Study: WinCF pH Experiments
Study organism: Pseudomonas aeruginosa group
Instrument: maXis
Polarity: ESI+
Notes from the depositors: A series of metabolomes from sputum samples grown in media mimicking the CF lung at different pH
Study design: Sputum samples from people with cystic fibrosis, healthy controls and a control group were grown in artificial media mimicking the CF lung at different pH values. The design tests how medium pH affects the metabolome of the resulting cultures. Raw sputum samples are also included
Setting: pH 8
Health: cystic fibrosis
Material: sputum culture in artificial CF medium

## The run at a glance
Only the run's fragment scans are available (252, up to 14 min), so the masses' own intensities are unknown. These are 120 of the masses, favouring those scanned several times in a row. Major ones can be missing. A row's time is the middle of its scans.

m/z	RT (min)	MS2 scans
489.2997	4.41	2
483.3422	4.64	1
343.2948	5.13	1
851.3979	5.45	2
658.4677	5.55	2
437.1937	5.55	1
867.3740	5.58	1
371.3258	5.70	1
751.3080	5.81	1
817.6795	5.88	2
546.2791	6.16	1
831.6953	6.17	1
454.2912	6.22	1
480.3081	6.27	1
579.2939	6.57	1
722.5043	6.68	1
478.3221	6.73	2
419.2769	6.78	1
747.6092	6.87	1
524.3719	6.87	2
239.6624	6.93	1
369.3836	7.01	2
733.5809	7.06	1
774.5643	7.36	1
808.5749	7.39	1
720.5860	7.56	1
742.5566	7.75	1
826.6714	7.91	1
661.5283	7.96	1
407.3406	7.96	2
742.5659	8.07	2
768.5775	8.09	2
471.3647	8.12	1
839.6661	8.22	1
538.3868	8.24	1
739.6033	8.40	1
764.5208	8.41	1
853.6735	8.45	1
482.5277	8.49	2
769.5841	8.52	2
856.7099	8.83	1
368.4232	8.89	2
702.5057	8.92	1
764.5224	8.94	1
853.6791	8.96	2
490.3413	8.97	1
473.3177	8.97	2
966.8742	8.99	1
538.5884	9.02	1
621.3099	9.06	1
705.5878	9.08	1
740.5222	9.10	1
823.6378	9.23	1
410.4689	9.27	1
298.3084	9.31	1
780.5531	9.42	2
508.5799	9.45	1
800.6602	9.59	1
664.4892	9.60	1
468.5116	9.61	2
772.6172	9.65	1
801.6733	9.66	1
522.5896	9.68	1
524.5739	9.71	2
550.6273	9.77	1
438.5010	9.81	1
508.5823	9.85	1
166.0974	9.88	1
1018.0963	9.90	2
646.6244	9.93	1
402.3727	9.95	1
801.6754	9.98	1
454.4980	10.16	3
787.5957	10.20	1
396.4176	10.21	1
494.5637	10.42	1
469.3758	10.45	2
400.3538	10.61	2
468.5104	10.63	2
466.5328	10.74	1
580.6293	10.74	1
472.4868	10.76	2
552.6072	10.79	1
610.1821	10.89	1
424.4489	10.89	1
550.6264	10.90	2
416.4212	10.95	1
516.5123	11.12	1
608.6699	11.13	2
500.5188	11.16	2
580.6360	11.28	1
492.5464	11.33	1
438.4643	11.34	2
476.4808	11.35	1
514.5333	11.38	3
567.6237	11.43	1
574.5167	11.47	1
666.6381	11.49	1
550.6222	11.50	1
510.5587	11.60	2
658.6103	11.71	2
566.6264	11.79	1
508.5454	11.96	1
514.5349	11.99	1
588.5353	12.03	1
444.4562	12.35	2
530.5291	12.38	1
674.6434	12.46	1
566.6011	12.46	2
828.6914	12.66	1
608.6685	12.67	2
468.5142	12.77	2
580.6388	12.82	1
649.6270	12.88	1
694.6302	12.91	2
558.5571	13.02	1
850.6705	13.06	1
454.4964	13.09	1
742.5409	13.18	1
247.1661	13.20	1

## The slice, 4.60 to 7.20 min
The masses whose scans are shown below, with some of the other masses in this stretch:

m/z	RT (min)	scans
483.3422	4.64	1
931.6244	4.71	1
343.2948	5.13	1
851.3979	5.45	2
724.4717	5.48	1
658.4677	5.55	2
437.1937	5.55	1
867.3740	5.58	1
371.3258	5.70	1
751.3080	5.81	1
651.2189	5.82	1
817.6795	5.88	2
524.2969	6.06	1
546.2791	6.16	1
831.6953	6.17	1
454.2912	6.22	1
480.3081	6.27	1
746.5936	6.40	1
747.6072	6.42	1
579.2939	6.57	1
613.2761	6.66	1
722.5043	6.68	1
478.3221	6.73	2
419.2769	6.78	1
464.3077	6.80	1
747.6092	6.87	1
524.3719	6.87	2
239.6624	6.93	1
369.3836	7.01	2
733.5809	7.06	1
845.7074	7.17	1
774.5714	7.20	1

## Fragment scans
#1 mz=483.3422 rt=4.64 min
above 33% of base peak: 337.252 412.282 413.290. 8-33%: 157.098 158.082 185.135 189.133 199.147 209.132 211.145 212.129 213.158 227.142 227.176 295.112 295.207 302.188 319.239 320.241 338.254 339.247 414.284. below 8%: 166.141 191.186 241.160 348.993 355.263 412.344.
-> [M+NH4]+ of C26H43NO6; best candidate, uncertain: glycocholic acid, CC(CCC(=O)NCC(=O)O)C1CCC2C3C(O)CC4CC(O)CCC4(C)C3CC(O)C12C. Class: Steroids and steroid derivatives.
Chance of each structure for C26H43NO6 [M+NH4]+:
- glycocholic acid, CC(CCC(=O)NCC(=O)O)C1CCC2C3C(O)CC4CC(O)CCC4(C)C3CC(O)C12C, p=64%
- CC(CCC(=O)NCC(=O)O)C1CCC2C3(O)CCC4CC(O)CCC4(C)C3CC(O)C12C, p=4%
- glycohyocholic acid, CC(CCC(=O)NCC(=O)O)C1CCC2C3C(O)C(O)C4CC(O)CCC4(C)C3CCC12C, p=3%
- none of these, p=29%
Assigned peaks:
- 157.098 = C7H13N2O2+
- 158.082 = C7H12NO3+
- 199.147 = C15H19+
- 209.132 = C16H17+
- 211.145 = C11H19N2O2+
- 212.129 = C11H18NO3+
- 213.158 = C11H21N2O2+
- 227.142 = C16H19O+
- 227.176 = C12H23N2O2+
- 319.239 = C19H31N2O2+
- 337.252 = C24H33O+
- 339.247 = C15H35N2O6+
- 355.263 = C24H35O2+
- 412.282 = C26H38NO3+
- 412.344 = C24H46NO4+ loss of C2HNO2
- 413.290 = C23H41O6+ loss of C3H6N2
- 414.284 = C22H40NO6+ loss of C4H7N

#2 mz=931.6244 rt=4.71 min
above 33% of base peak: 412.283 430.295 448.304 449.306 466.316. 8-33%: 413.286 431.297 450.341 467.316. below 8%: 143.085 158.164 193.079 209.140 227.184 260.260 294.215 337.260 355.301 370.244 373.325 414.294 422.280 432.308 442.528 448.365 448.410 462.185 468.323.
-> Elutes with scan 1, and the two masses fit one molecule, C26H43NO6, as [M+NH4]+ there and [2M+H]+ here. That would make the ion C52H87N2O12+.
Assigned peaks:
- 143.085 = C11H11+
- 355.301 = C25H39O+
- 370.244 = C16H36NO8+
- 412.283 = C26H38NO3+
- 430.295 = C26H40NO4+
- 448.304 = C26H42NO5+
- 450.341 = C23H48NO7+
- 462.185 = C34H24NO+
- 466.316 = C26H44NO6+
- 467.316 = C30H43O4+

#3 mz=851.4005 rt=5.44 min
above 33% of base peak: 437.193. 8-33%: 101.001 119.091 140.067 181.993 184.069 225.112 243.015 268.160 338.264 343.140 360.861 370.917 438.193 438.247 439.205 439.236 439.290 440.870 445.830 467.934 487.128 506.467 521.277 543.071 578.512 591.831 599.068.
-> Ion formula probably C48H60NaO12+. A better scan would help confirm this.

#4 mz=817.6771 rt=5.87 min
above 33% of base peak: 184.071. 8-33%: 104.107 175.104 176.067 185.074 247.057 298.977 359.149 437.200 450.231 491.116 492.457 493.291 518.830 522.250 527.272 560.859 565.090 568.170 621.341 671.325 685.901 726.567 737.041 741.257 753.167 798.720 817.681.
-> Ion formula probably C46H94N2O7P+. Some main peaks are unassigned, so the spectrum may be mixed.

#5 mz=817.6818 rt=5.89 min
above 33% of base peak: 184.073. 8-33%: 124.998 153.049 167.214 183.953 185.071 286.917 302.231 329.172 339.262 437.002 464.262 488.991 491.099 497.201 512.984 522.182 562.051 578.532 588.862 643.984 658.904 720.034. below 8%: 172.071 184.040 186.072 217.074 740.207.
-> A weak lead: PC O-38:2, C46H90NO7P, [M+NH4]+.
Assigned peaks:
- 124.998 = C4HN2O3+
- 184.040 = C11H6NO2+
- 184.073 = C5H15NO4P+
- 217.074 = C8H14N2O3P+
- 302.231 = C16H32NO4+
- 339.262 = C19H35N2O3+

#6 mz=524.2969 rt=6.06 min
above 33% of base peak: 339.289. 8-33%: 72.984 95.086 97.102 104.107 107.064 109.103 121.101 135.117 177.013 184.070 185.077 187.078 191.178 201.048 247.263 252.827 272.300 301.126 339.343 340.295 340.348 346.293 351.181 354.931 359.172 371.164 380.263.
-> A weak lead: LPS 18:1, C24H46NO9P, [M+H]+.

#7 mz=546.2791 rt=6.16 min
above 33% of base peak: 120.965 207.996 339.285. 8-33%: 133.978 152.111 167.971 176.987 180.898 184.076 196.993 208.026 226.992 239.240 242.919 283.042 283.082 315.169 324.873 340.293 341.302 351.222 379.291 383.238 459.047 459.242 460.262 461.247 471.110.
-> Ion formula probably C24H46NNaO9P+.

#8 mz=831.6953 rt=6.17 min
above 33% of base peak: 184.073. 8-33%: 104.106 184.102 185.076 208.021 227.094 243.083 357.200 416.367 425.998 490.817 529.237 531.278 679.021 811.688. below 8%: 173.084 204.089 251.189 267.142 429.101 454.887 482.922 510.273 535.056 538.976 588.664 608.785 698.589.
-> Ion C47H96N2O7P+, likely [M+NH4]+ of C47H92NO7P; structure open.
Assigned peaks:
- 104.106 = C5H14NO+
- 184.073 = C5H15NO4P+

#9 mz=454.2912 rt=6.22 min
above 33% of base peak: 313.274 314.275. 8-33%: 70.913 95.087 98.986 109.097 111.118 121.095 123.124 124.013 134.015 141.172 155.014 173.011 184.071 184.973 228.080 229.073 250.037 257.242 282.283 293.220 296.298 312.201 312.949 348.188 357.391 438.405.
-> Ion formula C21H45NO7P+; adduct and structure open. A better scan would help confirm this.

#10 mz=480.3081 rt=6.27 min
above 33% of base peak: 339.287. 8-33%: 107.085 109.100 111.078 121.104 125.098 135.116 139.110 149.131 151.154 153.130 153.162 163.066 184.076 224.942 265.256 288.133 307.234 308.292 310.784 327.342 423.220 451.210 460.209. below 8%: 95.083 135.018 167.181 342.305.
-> Ion formula C23H47NO7P+; adduct and structure open.

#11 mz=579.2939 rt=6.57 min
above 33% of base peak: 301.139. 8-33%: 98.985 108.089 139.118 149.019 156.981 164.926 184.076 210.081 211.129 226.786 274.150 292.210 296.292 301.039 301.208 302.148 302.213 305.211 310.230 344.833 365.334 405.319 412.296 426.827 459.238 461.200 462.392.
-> Ion formula probably C32H44NaO8+. A better scan would help confirm this. Some main peaks are unassigned, so the spectrum may be mixed.

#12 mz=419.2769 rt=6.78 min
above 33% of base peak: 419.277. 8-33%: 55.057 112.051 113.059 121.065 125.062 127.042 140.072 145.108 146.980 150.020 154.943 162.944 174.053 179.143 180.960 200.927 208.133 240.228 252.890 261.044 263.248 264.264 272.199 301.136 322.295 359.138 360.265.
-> Ion formula probably C23H40NaO5+. Another ion of the same compound would help confirm this.

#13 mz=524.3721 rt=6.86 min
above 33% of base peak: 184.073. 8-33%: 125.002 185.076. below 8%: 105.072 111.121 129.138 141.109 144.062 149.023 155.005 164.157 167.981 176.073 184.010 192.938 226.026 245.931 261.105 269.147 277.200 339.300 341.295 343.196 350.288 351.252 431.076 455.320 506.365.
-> Ion formula C26H55NO7P+; adduct and structure open. Class: Glycerophospholipids.
Assigned peaks:
- 149.023 = C8H5O3+
- 184.073 = C5H15NO4P+

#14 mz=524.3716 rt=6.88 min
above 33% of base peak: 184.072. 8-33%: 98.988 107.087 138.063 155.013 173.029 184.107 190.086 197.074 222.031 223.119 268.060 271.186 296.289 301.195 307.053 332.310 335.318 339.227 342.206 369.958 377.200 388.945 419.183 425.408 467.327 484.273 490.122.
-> Ion formula probably C26H55NO7P+.
Assigned peaks:
- 184.072 = C5H15NO4P+
- 190.086 = C11H12NO2+
- 339.227 = C16H36O5P+

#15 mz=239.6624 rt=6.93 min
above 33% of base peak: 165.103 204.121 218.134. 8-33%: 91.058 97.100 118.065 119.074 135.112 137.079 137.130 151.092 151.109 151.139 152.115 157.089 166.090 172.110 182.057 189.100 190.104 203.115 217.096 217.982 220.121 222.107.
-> Not annotated.

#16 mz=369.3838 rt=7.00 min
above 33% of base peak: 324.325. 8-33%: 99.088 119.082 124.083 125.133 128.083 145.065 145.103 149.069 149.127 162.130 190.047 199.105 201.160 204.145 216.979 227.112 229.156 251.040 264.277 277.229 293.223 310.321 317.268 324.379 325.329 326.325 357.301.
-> Ion formula probably C23H49N2O+. Some main peaks are unassigned, so the spectrum may be mixed.

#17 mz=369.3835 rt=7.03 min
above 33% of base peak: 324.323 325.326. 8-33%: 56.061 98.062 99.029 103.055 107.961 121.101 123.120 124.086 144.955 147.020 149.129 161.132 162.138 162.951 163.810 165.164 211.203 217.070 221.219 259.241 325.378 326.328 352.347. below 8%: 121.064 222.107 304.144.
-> Ion formula probably C23H49N2O+. Some main peaks are unassigned, so the spectrum may be mixed.

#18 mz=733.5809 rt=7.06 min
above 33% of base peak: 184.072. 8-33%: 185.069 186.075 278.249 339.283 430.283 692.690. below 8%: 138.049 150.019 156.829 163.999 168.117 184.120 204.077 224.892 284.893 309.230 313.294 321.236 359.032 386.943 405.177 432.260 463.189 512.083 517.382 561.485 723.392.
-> Ion formula probably C40H82N2O7P+. A better scan would help confirm this.
Assigned peaks:
- 150.019 = C7H4NO3+
- 184.072 = C5H15NO4P+
- 185.069 = C4H14N2O4P+
- 186.075 = C8H12NO4+
- 204.077 = C8H15NO3P+
- 278.249 = C18H32NO+
- 309.230 = C14H34N2O3P+

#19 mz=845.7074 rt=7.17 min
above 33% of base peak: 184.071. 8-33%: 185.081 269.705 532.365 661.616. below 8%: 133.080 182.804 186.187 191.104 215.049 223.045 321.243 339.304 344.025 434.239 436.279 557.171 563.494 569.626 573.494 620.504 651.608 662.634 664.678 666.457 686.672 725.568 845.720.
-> Ion formula probably C48H98N2O7P+. A better scan would help confirm this.

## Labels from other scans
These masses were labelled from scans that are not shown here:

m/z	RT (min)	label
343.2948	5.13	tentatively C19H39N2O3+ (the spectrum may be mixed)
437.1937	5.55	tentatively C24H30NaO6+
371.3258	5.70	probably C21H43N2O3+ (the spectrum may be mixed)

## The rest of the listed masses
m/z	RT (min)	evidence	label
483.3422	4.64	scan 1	tentatively glycocholic acid, C26H43NO6 [M+NH4]+
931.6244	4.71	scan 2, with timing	probably [2M+H]+ of the molecule that gives 483.3422 (tentatively glycocholic acid)
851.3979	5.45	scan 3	tentatively C48H60NaO12+
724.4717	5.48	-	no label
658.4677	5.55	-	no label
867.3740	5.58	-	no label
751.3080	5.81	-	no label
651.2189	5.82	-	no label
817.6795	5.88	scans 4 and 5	tentatively PC O-38:2, C46H90NO7P [M+NH4]+
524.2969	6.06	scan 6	tentatively LPS 18:1, C24H46NO9P [M+H]+
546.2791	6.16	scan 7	tentatively C24H46NNaO9P+
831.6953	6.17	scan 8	probably C47H92NO7P [M+NH4]+
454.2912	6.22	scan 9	probably C21H45NO7P+
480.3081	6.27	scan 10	probably C23H47NO7P+
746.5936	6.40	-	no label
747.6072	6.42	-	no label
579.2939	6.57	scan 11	tentatively C32H44NaO8+ (the spectrum may be mixed)
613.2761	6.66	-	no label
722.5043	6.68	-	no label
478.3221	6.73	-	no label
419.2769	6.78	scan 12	tentatively C23H40NaO5+
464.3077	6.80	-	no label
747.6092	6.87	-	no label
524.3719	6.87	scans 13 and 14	C26H55NO7P+
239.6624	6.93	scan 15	no label
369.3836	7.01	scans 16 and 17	tentatively C23H49N2O+ (the spectrum may be mixed)
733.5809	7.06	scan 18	tentatively C40H82N2O7P+
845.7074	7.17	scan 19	tentatively C48H98N2O7P+
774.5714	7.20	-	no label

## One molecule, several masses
- At 4.64 min, 2 masses probably come from one molecule, tentatively glycocholic acid (C26H43NO6): 483.3422 [M+NH4]+ and 931.6244 [2M+H]+.